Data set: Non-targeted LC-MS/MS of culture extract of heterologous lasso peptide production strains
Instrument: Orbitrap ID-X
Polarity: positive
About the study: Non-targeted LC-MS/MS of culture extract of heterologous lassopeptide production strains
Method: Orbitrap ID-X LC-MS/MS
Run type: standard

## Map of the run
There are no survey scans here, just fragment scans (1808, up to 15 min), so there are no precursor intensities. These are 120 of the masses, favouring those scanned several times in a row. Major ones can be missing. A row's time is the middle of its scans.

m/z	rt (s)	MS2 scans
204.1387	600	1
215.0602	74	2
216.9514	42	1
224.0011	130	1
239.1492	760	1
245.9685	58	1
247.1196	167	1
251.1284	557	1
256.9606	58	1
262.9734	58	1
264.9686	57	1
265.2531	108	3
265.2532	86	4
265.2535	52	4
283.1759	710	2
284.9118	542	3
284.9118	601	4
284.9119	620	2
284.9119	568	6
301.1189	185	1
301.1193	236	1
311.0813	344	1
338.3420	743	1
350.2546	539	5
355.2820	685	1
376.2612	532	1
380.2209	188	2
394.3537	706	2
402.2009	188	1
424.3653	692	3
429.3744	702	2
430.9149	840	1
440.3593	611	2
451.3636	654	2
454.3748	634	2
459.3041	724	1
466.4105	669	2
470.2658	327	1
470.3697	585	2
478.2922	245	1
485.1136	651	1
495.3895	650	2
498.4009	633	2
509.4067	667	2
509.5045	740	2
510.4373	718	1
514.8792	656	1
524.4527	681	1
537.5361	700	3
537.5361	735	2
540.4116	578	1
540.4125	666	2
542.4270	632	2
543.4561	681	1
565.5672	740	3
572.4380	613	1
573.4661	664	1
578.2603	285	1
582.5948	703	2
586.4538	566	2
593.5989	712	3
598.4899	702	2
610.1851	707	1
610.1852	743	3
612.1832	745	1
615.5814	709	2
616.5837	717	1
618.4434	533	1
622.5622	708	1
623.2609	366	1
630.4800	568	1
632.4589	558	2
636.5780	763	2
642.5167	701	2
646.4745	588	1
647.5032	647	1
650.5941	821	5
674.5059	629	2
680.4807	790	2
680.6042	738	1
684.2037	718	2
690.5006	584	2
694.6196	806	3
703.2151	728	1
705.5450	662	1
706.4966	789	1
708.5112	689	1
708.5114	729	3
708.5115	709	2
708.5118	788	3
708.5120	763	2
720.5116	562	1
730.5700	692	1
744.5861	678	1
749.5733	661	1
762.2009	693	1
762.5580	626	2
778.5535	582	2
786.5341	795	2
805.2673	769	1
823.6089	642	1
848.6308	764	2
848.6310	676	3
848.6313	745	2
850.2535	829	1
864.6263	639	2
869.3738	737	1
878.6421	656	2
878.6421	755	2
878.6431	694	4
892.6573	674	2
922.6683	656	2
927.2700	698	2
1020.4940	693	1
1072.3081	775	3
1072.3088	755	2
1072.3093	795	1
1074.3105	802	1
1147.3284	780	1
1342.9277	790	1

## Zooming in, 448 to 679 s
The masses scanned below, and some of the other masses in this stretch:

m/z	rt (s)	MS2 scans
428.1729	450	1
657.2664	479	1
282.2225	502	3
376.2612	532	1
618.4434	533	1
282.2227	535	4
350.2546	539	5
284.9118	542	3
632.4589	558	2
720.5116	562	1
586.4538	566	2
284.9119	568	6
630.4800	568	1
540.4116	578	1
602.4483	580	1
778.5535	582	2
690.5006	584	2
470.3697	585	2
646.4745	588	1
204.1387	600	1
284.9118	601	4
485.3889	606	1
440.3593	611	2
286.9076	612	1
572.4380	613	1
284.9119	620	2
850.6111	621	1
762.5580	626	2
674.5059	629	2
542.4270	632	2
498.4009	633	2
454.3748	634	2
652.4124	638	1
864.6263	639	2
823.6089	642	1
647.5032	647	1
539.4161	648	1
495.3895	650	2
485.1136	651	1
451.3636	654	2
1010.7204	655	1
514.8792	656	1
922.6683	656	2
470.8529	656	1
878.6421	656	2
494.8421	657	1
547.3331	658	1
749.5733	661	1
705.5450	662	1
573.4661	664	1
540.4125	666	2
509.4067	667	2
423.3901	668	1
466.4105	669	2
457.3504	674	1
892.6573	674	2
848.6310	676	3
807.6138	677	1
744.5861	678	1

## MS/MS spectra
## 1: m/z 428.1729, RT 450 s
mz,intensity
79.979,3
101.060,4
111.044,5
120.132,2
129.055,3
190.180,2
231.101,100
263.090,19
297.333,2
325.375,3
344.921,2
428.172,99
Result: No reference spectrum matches. Ranked ion formulas (unconfirmed): C23H26NO7+, score 0.28; C18H31NNaO7S+, score 0.11. Small ions: 111.044 C6H7O2+.

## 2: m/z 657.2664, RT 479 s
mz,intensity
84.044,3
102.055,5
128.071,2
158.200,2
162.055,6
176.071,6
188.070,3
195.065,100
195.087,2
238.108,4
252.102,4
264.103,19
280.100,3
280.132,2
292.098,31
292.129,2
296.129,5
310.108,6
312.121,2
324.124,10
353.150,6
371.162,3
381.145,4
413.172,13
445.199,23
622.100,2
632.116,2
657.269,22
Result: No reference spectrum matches. Ranked ion formulas (unconfirmed): C33H41N2O12+, score 0.10. Small ions: 102.055 C4H8NO2+.

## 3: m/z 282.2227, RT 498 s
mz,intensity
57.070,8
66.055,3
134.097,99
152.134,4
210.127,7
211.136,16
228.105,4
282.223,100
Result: [M+H]+ of C20H27N; best candidate, uncertain: N-phenyl-4-(2,4,4-trimethylpentan-2-yl)aniline, CC(C)(C)CC(C)(C)c1ccc(Nc2ccccc2)cc1. Confidence 0.56. Class: Benzene and substituted derivatives.
Chance of each structure for C20H27N [M+H]+:
  N-phenyl-4-(2,4,4-trimethylpentan-2-yl)aniline, CC(C)(C)CC(C)(C)c1ccc(Nc2ccccc2)cc1: 0.56
  DBDPA, CC(C)(C)c1ccc(Nc2ccc(C(C)(C)C)cc2)cc1: 0.10
  4-(2-methylheptan-2-yl)-N-phenylaniline, CCCCCC(C)(C)c1ccc(Nc2ccccc2)cc1: 0.06
  none of these: 0.28
Fragment ions:
  57.070: C4H9+
  134.097: C9H12N+ loss of C11H16
  210.127: C15H16N+ loss of C5H12
  211.136: C15H17N+•
  282.223: precursor

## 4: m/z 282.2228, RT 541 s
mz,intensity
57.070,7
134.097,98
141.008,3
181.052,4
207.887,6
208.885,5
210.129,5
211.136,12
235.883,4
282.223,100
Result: [M+H]+ of C20H27N; best candidate, uncertain: N-phenyl-4-(2,4,4-trimethylpentan-2-yl)aniline, CC(C)(C)CC(C)(C)c1ccc(Nc2ccccc2)cc1. Confidence 0.55. Class: Benzene and substituted derivatives.
Chance of each structure for C20H27N [M+H]+:
  N-phenyl-4-(2,4,4-trimethylpentan-2-yl)aniline, CC(C)(C)CC(C)(C)c1ccc(Nc2ccccc2)cc1: 0.55
  DBDPA, CC(C)(C)c1ccc(Nc2ccc(C(C)(C)C)cc2)cc1: 0.10
  4-(2-methylheptan-2-yl)-N-phenylaniline, CCCCCC(C)(C)c1ccc(Nc2ccccc2)cc1: 0.06
  none of these: 0.29
Fragment ions:
  57.070: C4H9+
  134.097: C9H12N+ loss of C11H16
  211.136: C15H17N+•
  282.223: precursor

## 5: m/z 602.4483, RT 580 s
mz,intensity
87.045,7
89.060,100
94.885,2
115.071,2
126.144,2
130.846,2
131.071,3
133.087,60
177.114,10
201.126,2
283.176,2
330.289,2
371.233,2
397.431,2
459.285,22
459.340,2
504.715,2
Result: [M+NH4]+ of C29H60O11; best candidate, uncertain: CCCCCCCCCOCCOCCOCCOCCOCCOCCOCCOCCOCCOCCO. Confidence 0.55. Class: Organooxygen compounds. A better scan would help confirm this.
Chance of each structure for C29H60O11 [M+NH4]+:
  CCCCCCCCCOCCOCCOCCOCCOCCOCCOCCOCCOCCOCCO: 0.55
  none of these: 0.45
Fragment ions:
  87.045: C4H7O2+
  89.060: C4H9O2+

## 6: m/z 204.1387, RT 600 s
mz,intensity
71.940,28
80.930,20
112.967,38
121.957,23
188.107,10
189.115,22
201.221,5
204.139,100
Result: Best ion formula, uncertain: C13H18NO+.

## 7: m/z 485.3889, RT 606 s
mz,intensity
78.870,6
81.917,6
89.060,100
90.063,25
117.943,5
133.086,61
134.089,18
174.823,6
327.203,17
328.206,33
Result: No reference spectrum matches. Formula: undetermined. Small ions: 89.060 C4H9O2+. Commonly read as 89.060 (polyethylene glycol unit), though other structures fit.

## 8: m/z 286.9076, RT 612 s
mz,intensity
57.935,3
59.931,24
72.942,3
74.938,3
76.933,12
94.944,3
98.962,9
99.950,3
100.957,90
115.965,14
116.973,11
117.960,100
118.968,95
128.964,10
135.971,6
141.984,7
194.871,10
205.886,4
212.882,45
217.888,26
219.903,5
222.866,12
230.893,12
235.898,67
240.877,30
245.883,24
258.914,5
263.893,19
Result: Reads as inorganic or metal-containing ion. Confidence 0.80.

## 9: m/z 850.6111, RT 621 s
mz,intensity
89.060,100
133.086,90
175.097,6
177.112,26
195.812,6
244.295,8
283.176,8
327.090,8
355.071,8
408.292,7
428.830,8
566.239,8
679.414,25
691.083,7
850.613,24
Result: Best ion formula, uncertain: C41H88NO16+. Confidence 0.66.
Chance of each structure for C41H84O16 [M+NH4]+:
  CCCCCCCCCCCOCCOCCOCCOCCOCCOCCOCCOCCOCCOCCOCCOCCOCCOCCOCCO: 0.48
  none of these: 0.52
Fragment ions:
  89.060: C4H9O2+
  175.097: C8H15O4+
  283.176: C12H27O7+
  679.414: C30H63O16+ loss of C11H25N
  850.613: precursor

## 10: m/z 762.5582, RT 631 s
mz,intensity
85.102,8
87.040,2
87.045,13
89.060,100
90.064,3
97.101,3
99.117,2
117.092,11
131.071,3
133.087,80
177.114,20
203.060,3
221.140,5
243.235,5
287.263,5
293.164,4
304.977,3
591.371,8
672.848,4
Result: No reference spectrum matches. Formula: undetermined. Small ions: 89.060 C4H9O2+, 87.045 C4H7O2+, 85.102 C6H13+. Commonly read as 89.060 (polyethylene glycol unit), though other structures fit.

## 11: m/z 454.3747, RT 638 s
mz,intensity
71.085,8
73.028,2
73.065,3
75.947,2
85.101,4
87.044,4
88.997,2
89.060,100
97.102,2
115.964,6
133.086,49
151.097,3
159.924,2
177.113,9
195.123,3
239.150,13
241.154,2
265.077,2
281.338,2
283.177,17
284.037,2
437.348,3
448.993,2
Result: [M+NH4]+ of C23H48O7; a weak lead is CCCCCCCCCCCOCCOCCOCCOCCOCCOCCO or something close to it. Confidence 0.64. Class: Organooxygen compounds.
Fragment ions:
  71.085: C5H11+
  85.101: C6H13+
  87.044: C4H7O2+
  89.060: C4H9O2+
  239.150: C10H23O6+
  283.177: C12H27O7+ loss of C11H25N

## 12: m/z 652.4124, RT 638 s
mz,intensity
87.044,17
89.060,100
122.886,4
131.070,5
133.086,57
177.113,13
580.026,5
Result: Likely HO-PEG14-OH, OCCOCCOCCOCCOCCOCCOCCOCCOCCOCCOCCOCCOCCOCCO (C28H58O15, [M+NH4]+). Confidence 0.86. Class: Organooxygen compounds.
Chance of each structure for C28H58O15 [M+NH4]+:
  HO-PEG14-OH, OCCOCCOCCOCCOCCOCCOCCOCCOCCOCCOCCOCCOCCOCCO: 0.86
  none of these: 0.14
Fragment ions:
  87.044: C4H7O2+
  89.060: C4H9O2+
  131.070: C6H11O3+

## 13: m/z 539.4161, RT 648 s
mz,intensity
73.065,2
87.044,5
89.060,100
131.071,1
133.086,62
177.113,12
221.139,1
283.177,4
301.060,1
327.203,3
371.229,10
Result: Likely Octaethylene glycol monododecyl ether, CCCCCCCCCCCCOCCOCCOCCOCCOCCOCCOCCOCCO or a close isomer (C28H58O9, [M+H]+). Confidence 0.79. Class: Organooxygen compounds.
Fragment ions:
  87.044: C4H7O2+
  89.060: C4H9O2+
  371.229: C16H35O9+ loss of C12H24

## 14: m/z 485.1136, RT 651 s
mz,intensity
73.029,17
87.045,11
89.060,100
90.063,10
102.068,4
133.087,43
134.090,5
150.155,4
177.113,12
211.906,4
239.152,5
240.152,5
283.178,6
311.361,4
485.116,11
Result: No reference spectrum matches. Formula: undetermined. Small ions: 89.060 C4H9O2+, 87.045 C4H7O2+, 73.029 C3H5O2+. Commonly read as 89.060 (polyethylene glycol unit), though other structures fit.

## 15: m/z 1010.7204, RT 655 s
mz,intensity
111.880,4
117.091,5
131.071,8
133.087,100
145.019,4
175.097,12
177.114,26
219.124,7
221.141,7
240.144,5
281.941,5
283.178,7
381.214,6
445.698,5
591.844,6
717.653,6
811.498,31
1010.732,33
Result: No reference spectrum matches. Formula: undetermined. Small ions: 131.071 C6H11O3+, 117.091 C6H13O2+.

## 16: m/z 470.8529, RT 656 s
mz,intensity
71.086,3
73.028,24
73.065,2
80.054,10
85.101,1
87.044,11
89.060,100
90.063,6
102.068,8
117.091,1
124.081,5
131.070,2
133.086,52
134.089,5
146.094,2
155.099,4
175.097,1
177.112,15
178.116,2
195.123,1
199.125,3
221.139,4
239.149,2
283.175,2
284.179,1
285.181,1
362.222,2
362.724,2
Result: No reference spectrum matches. Formula: undetermined. Small ions: 89.060 C4H9O2+, 87.044 C4H7O2+, 73.028 C3H5O2+. Commonly read as 89.060 (polyethylene glycol unit), though other structures fit.

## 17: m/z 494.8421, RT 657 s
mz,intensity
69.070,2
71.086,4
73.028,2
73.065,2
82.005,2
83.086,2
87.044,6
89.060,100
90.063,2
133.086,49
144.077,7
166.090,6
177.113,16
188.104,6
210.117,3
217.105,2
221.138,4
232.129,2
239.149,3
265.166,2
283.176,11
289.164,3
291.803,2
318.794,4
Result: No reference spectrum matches. Formula: undetermined. Small ions: 89.060 C4H9O2+, 87.044 C4H7O2+. Commonly read as 89.060 (polyethylene glycol unit), though other structures fit.

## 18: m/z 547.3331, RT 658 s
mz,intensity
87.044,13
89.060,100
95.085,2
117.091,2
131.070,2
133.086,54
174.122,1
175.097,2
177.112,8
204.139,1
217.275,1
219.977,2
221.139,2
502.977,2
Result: Likely dodecaethylene glycol, OCCOCCOCCOCCOCCOCCOCCOCCOCCOCCOCCOCCO (C24H50O13, [M+H]+). Confidence 0.84. Class: Organooxygen compounds.
Chance of each structure for C24H50O13 [M+H]+:
  dodecaethylene glycol, OCCOCCOCCOCCOCCOCCOCCOCCOCCOCCOCCOCCO: 0.84
  none of these: 0.16
Fragment ions:
  87.044: C4H7O2+
  89.060: C4H9O2+

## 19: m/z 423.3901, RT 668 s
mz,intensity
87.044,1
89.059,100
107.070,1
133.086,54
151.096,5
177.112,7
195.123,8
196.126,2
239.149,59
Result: C23H52NO5+; most likely C23H48O5 as [M+NH4]+. No structure assigned. What was isolated is the M+1 isotope of that ion. Confidence 0.76.

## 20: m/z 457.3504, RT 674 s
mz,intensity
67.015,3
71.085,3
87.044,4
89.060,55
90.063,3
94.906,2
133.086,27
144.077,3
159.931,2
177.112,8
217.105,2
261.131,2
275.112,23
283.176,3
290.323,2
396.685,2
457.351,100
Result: Likely CCCCCCCCCCCCCCOCCOCCOCCOCCOCCO or a close isomer (C24H50O6, [M+Na]+). Confidence 0.70. Class: Organooxygen compounds. This ion alone may not settle the call.
Fragment ions:
  67.015: C2H4NaO+
  71.085: C5H11+
  87.044: C4H7O2+
  261.131: C10H22NaO6+ loss of C14H28
  457.351: precursor

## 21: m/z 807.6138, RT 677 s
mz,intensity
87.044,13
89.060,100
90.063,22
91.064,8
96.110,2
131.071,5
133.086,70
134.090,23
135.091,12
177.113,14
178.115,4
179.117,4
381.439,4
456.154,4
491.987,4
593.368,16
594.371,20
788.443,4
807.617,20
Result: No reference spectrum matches. Formula: undetermined. Small ions: 135.091 C8H11N2+, 89.060 C4H9O2+, 87.044 C4H7O2+. Commonly read as 89.060 (polyethylene glycol unit), though other structures fit.

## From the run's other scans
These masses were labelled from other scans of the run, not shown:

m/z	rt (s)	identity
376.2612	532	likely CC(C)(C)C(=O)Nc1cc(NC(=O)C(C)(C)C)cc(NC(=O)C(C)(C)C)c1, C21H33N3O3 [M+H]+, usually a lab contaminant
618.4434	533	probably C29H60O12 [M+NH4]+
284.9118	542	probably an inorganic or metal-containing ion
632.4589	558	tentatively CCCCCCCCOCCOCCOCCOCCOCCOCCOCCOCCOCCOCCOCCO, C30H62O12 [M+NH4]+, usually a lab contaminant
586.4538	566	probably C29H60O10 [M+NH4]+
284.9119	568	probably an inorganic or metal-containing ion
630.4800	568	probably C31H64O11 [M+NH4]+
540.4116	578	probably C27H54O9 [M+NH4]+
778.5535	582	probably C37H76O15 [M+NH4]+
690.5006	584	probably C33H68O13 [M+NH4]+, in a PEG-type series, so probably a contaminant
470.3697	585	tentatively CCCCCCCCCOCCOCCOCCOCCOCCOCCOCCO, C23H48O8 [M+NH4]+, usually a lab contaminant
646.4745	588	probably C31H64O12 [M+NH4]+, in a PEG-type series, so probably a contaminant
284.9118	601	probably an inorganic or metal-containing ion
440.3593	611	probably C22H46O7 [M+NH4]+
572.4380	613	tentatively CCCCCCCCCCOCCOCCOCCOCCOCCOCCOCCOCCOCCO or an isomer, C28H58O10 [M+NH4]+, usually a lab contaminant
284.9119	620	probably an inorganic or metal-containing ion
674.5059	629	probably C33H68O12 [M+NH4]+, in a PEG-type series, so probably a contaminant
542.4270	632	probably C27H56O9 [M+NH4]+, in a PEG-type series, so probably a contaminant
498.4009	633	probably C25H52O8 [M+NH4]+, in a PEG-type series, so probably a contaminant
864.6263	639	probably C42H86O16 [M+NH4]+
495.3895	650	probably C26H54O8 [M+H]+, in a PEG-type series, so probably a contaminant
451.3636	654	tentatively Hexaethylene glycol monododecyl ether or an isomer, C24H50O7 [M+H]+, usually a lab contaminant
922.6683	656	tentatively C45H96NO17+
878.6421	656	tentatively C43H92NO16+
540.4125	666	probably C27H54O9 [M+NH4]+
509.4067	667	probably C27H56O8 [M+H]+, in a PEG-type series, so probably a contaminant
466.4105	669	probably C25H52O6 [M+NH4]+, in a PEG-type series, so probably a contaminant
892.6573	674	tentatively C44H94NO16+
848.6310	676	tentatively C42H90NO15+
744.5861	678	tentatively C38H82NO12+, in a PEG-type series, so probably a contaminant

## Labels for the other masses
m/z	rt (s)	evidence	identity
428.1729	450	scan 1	unlabelled
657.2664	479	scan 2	unlabelled
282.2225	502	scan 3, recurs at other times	tentatively N-phenyl-4-(2,4,4-trimethylpentan-2-yl)aniline, C20H27N [M+H]+, usually a lab contaminant (perhaps background, or a peak's tail)
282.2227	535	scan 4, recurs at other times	tentatively N-phenyl-4-(2,4,4-trimethylpentan-2-yl)aniline, C20H27N [M+H]+, usually a lab contaminant (perhaps background, or a peak's tail)
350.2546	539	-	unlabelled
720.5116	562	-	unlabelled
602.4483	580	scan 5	tentatively CCCCCCCCCOCCOCCOCCOCCOCCOCCOCCOCCOCCOCCO, C29H60O11 [M+NH4]+, usually a lab contaminant
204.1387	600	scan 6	tentatively C13H18NO+
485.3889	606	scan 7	unlabelled
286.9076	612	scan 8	probably an inorganic or metal-containing ion
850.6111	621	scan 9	tentatively C41H88NO16+, in a PEG-type series, so probably a contaminant
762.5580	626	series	probably an ethoxylated polymer, in a series with steps of C2H4O
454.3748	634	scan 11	tentatively CCCCCCCCCCCOCCOCCOCCOCCOCCOCCO or an isomer, C23H48O7 [M+NH4]+, usually a lab contaminant
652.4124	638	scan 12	likely HO-PEG14-OH, C28H58O15 [M+NH4]+, usually a lab contaminant
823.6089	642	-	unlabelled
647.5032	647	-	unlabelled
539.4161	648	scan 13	likely Octaethylene glycol monododecyl ether or an isomer, C28H58O9 [M+H]+, usually a lab contaminant
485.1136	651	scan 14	unlabelled
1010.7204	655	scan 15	unlabelled
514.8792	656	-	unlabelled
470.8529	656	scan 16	unlabelled
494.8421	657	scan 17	unlabelled
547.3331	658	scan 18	likely dodecaethylene glycol, C24H50O13 [M+H]+, usually a lab contaminant
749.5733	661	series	probably an ethoxylated polymer, in a series with steps of C2H4O
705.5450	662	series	probably an ethoxylated polymer, in a series with steps of C2H4O
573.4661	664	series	probably an ethoxylated polymer, in a series with steps of C2H4O
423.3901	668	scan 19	perhaps an isotope peak of C23H52NO5+
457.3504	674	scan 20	likely CCCCCCCCCCCCCCOCCOCCOCCOCCOCCO or an isomer, C24H50O6 [M+Na]+, usually a lab contaminant
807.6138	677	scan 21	unlabelled